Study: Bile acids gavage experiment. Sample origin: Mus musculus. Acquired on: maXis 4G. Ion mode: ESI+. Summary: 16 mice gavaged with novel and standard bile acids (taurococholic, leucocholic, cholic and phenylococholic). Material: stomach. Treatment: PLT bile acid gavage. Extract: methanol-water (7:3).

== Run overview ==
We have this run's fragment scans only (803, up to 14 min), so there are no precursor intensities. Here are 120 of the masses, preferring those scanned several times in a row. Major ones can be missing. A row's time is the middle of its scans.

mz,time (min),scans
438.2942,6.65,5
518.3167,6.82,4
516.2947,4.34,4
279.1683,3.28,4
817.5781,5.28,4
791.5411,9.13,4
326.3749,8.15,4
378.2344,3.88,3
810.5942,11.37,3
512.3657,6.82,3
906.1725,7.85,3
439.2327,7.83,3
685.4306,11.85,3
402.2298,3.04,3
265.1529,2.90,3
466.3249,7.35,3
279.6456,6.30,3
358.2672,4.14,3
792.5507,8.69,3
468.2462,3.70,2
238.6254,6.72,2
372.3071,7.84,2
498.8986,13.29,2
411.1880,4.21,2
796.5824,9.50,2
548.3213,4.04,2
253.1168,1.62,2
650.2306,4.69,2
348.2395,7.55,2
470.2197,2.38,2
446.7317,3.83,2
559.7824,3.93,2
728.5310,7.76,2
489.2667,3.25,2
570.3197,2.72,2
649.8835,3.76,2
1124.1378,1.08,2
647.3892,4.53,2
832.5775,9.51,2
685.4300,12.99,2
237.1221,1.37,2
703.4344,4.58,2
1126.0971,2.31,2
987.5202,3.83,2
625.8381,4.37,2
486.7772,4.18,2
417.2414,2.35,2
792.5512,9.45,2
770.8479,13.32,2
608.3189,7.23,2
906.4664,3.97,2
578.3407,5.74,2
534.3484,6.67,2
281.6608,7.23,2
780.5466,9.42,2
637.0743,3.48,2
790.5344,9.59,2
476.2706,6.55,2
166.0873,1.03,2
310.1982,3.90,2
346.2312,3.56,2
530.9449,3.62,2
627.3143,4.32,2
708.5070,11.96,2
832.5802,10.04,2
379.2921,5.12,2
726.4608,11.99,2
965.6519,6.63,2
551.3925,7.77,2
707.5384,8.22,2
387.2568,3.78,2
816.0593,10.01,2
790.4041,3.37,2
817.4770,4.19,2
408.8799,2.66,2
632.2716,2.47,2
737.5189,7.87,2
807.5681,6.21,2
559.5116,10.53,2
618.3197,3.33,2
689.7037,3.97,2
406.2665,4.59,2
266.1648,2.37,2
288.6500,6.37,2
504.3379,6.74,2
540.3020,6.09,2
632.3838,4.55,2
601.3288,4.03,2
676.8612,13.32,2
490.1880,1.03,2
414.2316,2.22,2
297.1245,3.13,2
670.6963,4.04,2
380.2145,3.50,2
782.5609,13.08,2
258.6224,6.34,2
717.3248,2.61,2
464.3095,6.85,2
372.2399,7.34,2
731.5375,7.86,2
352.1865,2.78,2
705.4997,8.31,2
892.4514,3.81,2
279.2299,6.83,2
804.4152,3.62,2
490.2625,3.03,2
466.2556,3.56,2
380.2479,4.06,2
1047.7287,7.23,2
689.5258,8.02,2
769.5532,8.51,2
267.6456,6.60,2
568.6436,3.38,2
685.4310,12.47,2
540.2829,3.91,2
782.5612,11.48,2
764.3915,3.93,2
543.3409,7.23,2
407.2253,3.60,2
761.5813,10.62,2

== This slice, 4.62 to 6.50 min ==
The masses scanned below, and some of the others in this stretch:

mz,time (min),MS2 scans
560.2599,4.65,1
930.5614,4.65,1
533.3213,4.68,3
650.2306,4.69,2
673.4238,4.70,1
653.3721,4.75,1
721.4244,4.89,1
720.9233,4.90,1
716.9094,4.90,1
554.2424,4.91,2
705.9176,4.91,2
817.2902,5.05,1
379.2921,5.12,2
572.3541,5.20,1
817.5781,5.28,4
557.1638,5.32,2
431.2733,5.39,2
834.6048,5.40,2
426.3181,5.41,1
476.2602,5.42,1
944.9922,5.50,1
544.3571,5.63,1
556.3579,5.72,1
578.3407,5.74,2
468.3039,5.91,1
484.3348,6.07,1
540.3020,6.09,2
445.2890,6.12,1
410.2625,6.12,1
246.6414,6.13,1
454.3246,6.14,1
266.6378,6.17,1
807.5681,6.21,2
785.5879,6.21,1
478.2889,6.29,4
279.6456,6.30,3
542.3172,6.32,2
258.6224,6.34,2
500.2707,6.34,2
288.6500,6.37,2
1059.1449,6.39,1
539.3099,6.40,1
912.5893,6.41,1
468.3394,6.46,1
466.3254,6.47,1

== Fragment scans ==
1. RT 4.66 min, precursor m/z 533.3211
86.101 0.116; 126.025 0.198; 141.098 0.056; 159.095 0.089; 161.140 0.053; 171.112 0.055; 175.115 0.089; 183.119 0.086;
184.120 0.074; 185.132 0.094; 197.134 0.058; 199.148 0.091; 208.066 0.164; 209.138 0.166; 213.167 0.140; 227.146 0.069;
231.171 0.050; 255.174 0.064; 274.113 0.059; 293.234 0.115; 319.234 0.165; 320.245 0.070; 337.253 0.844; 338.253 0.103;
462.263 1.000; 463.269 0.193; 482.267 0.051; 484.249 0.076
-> Tentatively Taurocholic acid, CC(CCC(=O)NCCS(=O)(=O)O)C1CCC2C3C(O)CC4CC(O)CCC4(C)C3CC(O)C12C (C26H45NO7S, [M+NH4]+). Class: Steroids and steroid derivatives.
Possible structures for C26H45NO7S [M+NH4]+ (probability):
  Taurocholic acid, CC(CCC(=O)NCCS(=O)(=O)O)C1CCC2C3C(O)CC4CC(O)CCC4(C)C3CC(O)C12C (0.69)
  CC(CCC(=O)NCCS(=O)(=O)O)C1CCC2C3(O)CCC4CC(O)CCC4(C)C3CC(O)C12C (0.12)
  CC1CC(O)CC2CC(O)C3C(CC(O)C4(C)C(C(C)CCC(=O)NCCS(=O)(=O)O)CCC34)C12 (0.04)
  something else (0.15)
Assigned peaks:
  m/z 320.245 C16H34NO5+
  m/z 293.234 C15H33O5+
  m/z 255.174 C18H23O+
  m/z 231.171 C11H23N2O3+
  m/z 227.146 C13H23OS+
  m/z 213.167 C13H25S+
  m/z 209.138 C9H21O5+
  m/z 208.066 C7H14NO4S+
  m/z 199.148 C15H19+
  m/z 197.134 C15H17+
  m/z 185.132 C14H17+
  m/z 175.115 C9H19OS+
  m/z 171.112 C8H15N2O2+
  m/z 159.095 C7H15N2S+
  m/z 126.025 C5H6N2S+•

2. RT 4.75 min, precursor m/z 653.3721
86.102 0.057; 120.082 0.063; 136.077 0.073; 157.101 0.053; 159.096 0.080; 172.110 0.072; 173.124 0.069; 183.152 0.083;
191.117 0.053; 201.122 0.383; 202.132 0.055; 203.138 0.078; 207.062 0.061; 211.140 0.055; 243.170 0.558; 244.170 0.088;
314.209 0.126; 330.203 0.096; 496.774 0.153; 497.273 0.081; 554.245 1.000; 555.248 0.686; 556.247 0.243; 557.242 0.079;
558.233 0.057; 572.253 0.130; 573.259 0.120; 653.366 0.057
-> Low-mass fragments fit 136.077 C8H10NO+, 120.082 C8H10N+.

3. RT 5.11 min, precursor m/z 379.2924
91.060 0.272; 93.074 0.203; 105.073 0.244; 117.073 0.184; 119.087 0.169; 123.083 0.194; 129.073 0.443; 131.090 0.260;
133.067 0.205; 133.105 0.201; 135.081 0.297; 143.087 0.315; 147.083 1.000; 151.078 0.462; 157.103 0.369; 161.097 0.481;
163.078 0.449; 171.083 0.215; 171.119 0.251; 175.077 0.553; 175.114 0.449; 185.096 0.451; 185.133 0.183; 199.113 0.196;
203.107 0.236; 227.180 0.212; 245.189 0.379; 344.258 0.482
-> Mass differences fit H2O + NH3 to 344.258.

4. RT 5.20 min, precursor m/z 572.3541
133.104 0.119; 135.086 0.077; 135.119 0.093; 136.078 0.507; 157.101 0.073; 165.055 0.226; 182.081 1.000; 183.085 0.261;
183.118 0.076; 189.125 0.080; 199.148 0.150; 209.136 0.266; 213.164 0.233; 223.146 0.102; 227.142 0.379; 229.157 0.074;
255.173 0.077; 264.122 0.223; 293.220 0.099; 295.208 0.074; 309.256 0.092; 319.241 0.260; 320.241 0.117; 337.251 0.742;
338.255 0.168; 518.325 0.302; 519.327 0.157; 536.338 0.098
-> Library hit: Tyr-CA; C33H49NO7; [M+H]+; CC(CCC(=O)NC(Cc1ccc(O)cc1)C(=O)O)C1CCC2C3C(O)CC4CC(O)CCC4(C)C3CC(O)C12C.
Assigned peaks:
  m/z 536.338 C33H46NO5+ (loss of 2 H2O)
  m/z 337.251 C24H33O+
  m/z 319.241 C24H31+
  m/z 309.256 C23H33+
  m/z 295.208 C21H27O+
  m/z 264.122 C14H18NO4+
  m/z 255.173 C18H23O+
  m/z 227.142 C16H19O+
  m/z 213.164 C16H21+
  m/z 199.148 C15H19+
  m/z 182.081 C9H12NO3+
  m/z 165.055 C9H9O3+
  m/z 157.101 C12H13+

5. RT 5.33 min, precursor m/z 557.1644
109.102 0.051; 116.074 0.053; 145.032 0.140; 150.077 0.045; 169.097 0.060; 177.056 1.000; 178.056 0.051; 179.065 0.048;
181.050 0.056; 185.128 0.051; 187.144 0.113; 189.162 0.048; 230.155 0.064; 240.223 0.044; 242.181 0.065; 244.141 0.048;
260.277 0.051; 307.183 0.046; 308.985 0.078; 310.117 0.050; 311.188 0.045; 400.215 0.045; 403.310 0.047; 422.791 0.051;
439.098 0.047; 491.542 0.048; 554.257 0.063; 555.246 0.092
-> Ion formula probably C28H29O12+. A better scan would help confirm this. Much of the strong signal is not assigned to this ion.

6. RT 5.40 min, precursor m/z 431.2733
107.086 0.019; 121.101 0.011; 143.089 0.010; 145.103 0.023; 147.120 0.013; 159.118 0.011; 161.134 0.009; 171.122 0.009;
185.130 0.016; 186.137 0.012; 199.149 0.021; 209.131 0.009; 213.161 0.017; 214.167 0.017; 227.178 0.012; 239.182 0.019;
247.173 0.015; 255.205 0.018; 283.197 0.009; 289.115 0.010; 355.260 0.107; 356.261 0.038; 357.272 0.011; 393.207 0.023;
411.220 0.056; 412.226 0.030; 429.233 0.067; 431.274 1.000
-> cholic acid, CC(CCC(=O)O)C1CCC2C3C(O)CC4CC(O)CCC4(C)C3CC(O)C12C or a close isomer (C24H40O5, [M+Na]+).

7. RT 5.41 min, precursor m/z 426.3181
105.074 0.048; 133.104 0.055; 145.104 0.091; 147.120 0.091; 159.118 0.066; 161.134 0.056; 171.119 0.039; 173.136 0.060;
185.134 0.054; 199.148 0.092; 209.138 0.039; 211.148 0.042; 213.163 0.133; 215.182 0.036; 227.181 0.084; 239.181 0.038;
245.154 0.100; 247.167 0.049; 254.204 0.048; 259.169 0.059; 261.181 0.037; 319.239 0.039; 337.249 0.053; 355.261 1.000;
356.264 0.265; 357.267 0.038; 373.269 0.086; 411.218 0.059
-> Comes out with scan 6, and the two masses fit one molecule, C24H40O5, as [M+Na]+ there and [M+NH4]+ here. [M+NH4]+ of C24H40O5; probably cholic acid, CC(CCC(=O)O)C1CCC2C3C(O)CC4CC(O)CCC4(C)C3CC(O)C12C or a near isomer. Class: Steroids and steroid derivatives. A better scan would help confirm this.
Possible structures for C24H40O5 [M+NH4]+ (probability):
  cholic acid, CC(CCC(=O)O)C1CCC2C3C(O)CC4CC(O)CCC4(C)C3CC(O)C12C (0.35)
  Muricholic acid, CC(CCC(=O)O)C1CCC2C3C(O)C(O)C4CC(O)CCC4(C)C3CCC12C (0.13)
  1,3,12-Trihydroxycholan-24-oic acid, CC(CCC(=O)O)C1CCC2C3CCC4CC(O)CC(O)C4(C)C3CC(O)C12C (0.05)
  1beta,3alpha,7alpha-Trihydroxy-5beta-cholan-24-oic Acid, CC(CCC(=O)O)C1CCC2C3C(O)CC4CC(O)CC(O)C4(C)C3CCC12C (0.03)
  avicholic acid, CC(CCC(=O)O)C1C(O)CC2C3C(O)CC4CC(O)CCC4(C)C3CCC21C (0.03)
  something else (0.41)
Assigned peaks:
  m/z 355.261 C24H35O2+
  m/z 227.181 C17H23+
  m/z 213.163 C16H21+
  m/z 211.148 C16H19+
  m/z 199.148 C15H19+
  m/z 161.134 C12H17+
  m/z 159.118 C12H15+

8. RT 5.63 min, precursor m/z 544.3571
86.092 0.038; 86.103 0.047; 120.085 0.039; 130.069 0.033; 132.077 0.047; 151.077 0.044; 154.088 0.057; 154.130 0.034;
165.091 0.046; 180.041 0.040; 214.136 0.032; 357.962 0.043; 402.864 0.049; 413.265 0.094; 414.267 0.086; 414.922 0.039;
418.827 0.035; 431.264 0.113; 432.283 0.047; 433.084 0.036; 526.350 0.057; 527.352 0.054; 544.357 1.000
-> Ion formula probably C30H51NNaO6+.

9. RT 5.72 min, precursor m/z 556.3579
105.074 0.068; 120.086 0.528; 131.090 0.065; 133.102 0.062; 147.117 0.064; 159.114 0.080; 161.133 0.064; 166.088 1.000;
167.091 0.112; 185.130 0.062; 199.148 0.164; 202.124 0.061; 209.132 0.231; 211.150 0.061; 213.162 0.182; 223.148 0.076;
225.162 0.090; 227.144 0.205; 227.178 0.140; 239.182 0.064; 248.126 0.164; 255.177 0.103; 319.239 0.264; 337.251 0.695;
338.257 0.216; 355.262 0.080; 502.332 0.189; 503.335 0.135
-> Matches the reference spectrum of Phe-CA. Formula C33H49NO6, ion [M+H]+, structure C(C)(CCC(=O)NC(Cc1ccccc1)C(=O)O)C1CCC2C3C(O)CC4CC(O)CCC4(C)C3CC(O)C12C.
Assigned peaks:
  m/z 503.335 C30H47O6+ (loss of C3H3N)
  m/z 502.332 C33H44NO3+ (loss of 3 H2O)
  m/z 355.262 C24H35O2+
  m/z 337.251 C24H33O+
  m/z 239.182 C18H23+
  m/z 227.178 C17H23+
  m/z 227.144 C16H19O+
  m/z 223.148 C17H19+
  m/z 211.150 C16H19+
  m/z 209.132 C16H17+
  m/z 202.124 C13H16NO+
  m/z 199.148 C15H19+
  m/z 166.088 C9H12NO2+
  m/z 161.133 C12H17+
  m/z 147.117 C11H15+
  m/z 133.102 C10H13+

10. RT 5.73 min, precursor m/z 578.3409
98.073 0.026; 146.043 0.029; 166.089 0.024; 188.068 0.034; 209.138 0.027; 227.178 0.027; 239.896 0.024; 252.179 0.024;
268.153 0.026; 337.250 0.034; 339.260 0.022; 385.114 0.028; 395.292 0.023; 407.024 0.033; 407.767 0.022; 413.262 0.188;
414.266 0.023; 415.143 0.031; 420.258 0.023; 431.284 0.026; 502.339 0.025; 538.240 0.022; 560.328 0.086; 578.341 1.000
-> Elutes with scan 9, and the two masses fit one molecule, C33H49NO6, as [M+H]+ there and [M+Na]+ here. So this ion is probably C33H49NNaO6+.

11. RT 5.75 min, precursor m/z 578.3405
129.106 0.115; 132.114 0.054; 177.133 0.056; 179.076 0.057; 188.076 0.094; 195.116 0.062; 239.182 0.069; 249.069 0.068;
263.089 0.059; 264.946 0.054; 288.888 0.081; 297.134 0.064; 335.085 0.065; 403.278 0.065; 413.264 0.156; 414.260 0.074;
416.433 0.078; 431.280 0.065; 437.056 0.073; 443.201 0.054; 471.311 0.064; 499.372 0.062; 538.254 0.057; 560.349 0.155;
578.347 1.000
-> Appears at about the same time as scan 9, and the two masses fit one molecule, C33H49NO6, as [M+H]+ there and [M+Na]+ here. The ion is then C33H49NNaO6+.

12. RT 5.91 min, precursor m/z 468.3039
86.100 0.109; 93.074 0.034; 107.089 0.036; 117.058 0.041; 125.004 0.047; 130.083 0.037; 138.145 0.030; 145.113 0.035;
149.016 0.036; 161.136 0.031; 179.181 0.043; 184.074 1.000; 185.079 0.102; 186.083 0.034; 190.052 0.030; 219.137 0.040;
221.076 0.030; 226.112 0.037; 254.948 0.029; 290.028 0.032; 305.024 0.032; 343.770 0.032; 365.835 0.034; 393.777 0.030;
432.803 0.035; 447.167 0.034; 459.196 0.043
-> Composition C22H47NO7P+; not identified further. Class: Glycerophospholipids. A better scan would help confirm this.
Assigned peaks:
  m/z 219.137 C14H19O2+
  m/z 184.074 C5H15NO4P+

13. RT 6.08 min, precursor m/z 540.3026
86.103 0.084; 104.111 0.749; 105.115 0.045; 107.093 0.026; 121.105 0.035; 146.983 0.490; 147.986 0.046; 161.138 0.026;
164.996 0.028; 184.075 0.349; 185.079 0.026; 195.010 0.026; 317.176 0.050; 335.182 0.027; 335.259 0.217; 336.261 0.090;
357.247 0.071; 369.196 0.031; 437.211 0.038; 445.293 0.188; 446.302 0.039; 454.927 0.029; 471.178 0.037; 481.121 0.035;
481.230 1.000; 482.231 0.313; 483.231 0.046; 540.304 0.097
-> Likely the lipid LPC 18:3 (C26H48NO7P, [M+Na]+).
Assigned peaks:
  m/z 540.304 precursor
  m/z 481.230 C23H39NaO7P+ (loss of C3H9N)
  m/z 184.075 C12H10NO+

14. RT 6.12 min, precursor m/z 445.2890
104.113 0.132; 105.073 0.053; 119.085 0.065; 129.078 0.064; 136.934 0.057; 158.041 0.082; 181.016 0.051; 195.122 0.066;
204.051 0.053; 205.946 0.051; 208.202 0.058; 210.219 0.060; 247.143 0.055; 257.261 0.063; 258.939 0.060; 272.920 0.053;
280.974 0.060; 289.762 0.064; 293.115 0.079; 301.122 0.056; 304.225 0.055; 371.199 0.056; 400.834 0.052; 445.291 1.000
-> Composition C25H42NaO5+; not identified further. Another ion of the same compound would help confirm this.

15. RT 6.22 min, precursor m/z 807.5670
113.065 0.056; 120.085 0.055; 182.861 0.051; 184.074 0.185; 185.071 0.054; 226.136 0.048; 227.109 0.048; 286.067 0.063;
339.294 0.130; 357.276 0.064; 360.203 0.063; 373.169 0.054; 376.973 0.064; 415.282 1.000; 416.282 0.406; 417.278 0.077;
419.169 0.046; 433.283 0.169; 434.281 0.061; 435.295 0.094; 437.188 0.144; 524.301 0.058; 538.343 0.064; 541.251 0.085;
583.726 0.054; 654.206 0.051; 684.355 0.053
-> Ion formula probably C48H80NaO8+.
Assigned peaks:
  m/z 435.295 C22H43O8+
  m/z 433.283 C22H41O8+
  m/z 357.276 C22H38NaO2+

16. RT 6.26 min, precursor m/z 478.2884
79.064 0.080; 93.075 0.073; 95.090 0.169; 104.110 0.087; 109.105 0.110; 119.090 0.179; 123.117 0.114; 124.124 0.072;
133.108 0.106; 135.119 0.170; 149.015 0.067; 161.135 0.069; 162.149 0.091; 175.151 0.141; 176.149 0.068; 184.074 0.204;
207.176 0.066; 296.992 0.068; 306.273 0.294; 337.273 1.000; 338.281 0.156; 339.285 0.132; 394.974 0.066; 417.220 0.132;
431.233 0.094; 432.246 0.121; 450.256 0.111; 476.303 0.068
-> Composition C23H45NO7P+; not identified further.

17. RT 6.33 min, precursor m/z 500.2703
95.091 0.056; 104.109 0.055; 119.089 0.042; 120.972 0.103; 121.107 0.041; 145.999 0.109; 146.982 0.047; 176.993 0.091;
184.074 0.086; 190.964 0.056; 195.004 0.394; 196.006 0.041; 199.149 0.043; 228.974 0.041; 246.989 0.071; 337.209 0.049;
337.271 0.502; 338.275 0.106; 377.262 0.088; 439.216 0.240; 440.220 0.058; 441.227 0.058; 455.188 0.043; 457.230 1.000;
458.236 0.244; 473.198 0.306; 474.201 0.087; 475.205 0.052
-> Likely formula C23H44NO7P ([M+Na]+, ion C23H44NNaO7P+). Class: Glycerophospholipids.
Assigned peaks:
  m/z 457.230 C21H39NaO7P+ (loss of C2H5N)
  m/z 337.271 C19H38NaO3+
  m/z 199.149 C15H19+
  m/z 176.993 C3H7NaO5P+
  m/z 146.982 C2H5NaO4P+
  m/z 145.999 C2H6NNaO3P+

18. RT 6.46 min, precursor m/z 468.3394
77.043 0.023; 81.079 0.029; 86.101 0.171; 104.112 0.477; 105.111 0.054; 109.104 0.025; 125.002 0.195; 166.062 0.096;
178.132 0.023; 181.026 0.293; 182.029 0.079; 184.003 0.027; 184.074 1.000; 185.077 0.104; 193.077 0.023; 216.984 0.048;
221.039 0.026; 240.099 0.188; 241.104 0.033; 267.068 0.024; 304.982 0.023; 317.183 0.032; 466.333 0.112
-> Tentatively the lipid LPC O-15:0 (C23H50NO6P, [M+H]+).
Assigned peaks:
  m/z 240.099 C8H19NO5P+
  m/z 184.074 C5H15NO4P+
  m/z 181.026 C5H10O5P+
  m/z 166.062 C5H13NO3P+

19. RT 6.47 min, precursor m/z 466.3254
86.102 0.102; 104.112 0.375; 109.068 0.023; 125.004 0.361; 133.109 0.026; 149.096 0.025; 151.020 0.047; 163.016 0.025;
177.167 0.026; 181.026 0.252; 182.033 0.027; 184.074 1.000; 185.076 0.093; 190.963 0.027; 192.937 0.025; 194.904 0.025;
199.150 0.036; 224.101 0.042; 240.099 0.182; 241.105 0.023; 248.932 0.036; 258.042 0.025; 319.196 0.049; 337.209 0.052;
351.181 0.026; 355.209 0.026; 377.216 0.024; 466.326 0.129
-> Likely formula C23H48NO6P ([M+H]+, ion C23H49NO6P+). Class: Glycerophospholipids.
Assigned peaks:
  m/z 466.326 precursor
  m/z 240.099 C8H19NO5P+
  m/z 184.074 C5H15NO4P+
  m/z 181.026 C5H10O5P+

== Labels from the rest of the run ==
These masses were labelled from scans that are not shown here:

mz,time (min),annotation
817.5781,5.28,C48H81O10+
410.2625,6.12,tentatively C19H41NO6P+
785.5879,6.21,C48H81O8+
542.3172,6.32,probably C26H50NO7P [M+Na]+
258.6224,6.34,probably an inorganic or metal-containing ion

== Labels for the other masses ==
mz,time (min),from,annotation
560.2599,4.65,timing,probably [M+2Na-H]+ of the molecule that gives 533.3213 (tentatively Taurocholic acid)
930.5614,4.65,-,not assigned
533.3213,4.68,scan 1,"tentatively Taurocholic acid, C26H45NO7S [M+NH4]+"
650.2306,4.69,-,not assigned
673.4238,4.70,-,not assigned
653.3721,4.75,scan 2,not assigned
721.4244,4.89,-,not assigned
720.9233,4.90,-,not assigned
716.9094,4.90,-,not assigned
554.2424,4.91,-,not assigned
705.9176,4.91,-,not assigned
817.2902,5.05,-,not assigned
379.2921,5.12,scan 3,not assigned
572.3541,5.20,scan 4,"putatively Tyr-CA, C33H49NO7 [M+H]+"
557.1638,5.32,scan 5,tentatively C28H29O12+ (the spectrum may be mixed)
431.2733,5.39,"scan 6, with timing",probably [M+Na]+ of the molecule that gives 426.3181 (likely cholic acid or an isomer)
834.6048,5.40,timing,probably [2M+NH4]+ of the molecule that gives 426.3181 (likely cholic acid or an isomer)
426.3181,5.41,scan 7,"likely cholic acid or an isomer, C24H40O5 [M+NH4]+"
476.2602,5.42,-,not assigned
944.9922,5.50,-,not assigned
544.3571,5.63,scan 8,tentatively C30H51NNaO6+
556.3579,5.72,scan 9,"putatively Phe-CA, C33H49NO6 [M+H]+"
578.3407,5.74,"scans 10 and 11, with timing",probably [M+Na]+ of the molecule that gives 556.3579 (putatively Phe-CA)
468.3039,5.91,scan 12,probably C22H47NO7P+
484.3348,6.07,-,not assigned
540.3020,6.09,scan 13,"likely LPC 18:3, C26H48NO7P [M+Na]+"
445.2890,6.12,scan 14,probably C25H42NaO5+
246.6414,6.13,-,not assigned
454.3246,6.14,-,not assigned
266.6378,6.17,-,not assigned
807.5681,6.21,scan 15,tentatively C48H80NaO8+
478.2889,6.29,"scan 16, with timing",probably [M+H]+ of the molecule that gives 500.2707 (C23H44NO7P)
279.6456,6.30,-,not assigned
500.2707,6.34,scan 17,probably C23H44NO7P [M+Na]+
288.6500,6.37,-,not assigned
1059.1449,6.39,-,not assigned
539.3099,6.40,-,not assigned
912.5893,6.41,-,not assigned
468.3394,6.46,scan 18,"tentatively LPC O-15:0, C23H50NO6P [M+H]+"
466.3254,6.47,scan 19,probably C23H48NO6P [M+H]+

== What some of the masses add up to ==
- At 4.68 min, 2 masses probably come from one molecule, tentatively Taurocholic acid (C26H45NO7S): 533.3213 [M+NH4]+ and 560.2599 [M+2Na-H]+.
- At 5.41 min, 3 masses probably come from one molecule, likely cholic acid or an isomer (C24H40O5): 426.3181 [M+NH4]+, 431.2733 [M+Na]+ and 834.6048 [2M+NH4]+.
- At 5.72 min, 2 masses probably come from one molecule, putatively Phe-CA (C33H49NO6): 556.3579 [M+H]+ and 578.3407 [M+Na]+.
- At 6.34 min, 2 masses probably come from one molecule, C23H44NO7P: 500.2707 [M+Na]+ and 478.2889 [M+H]+.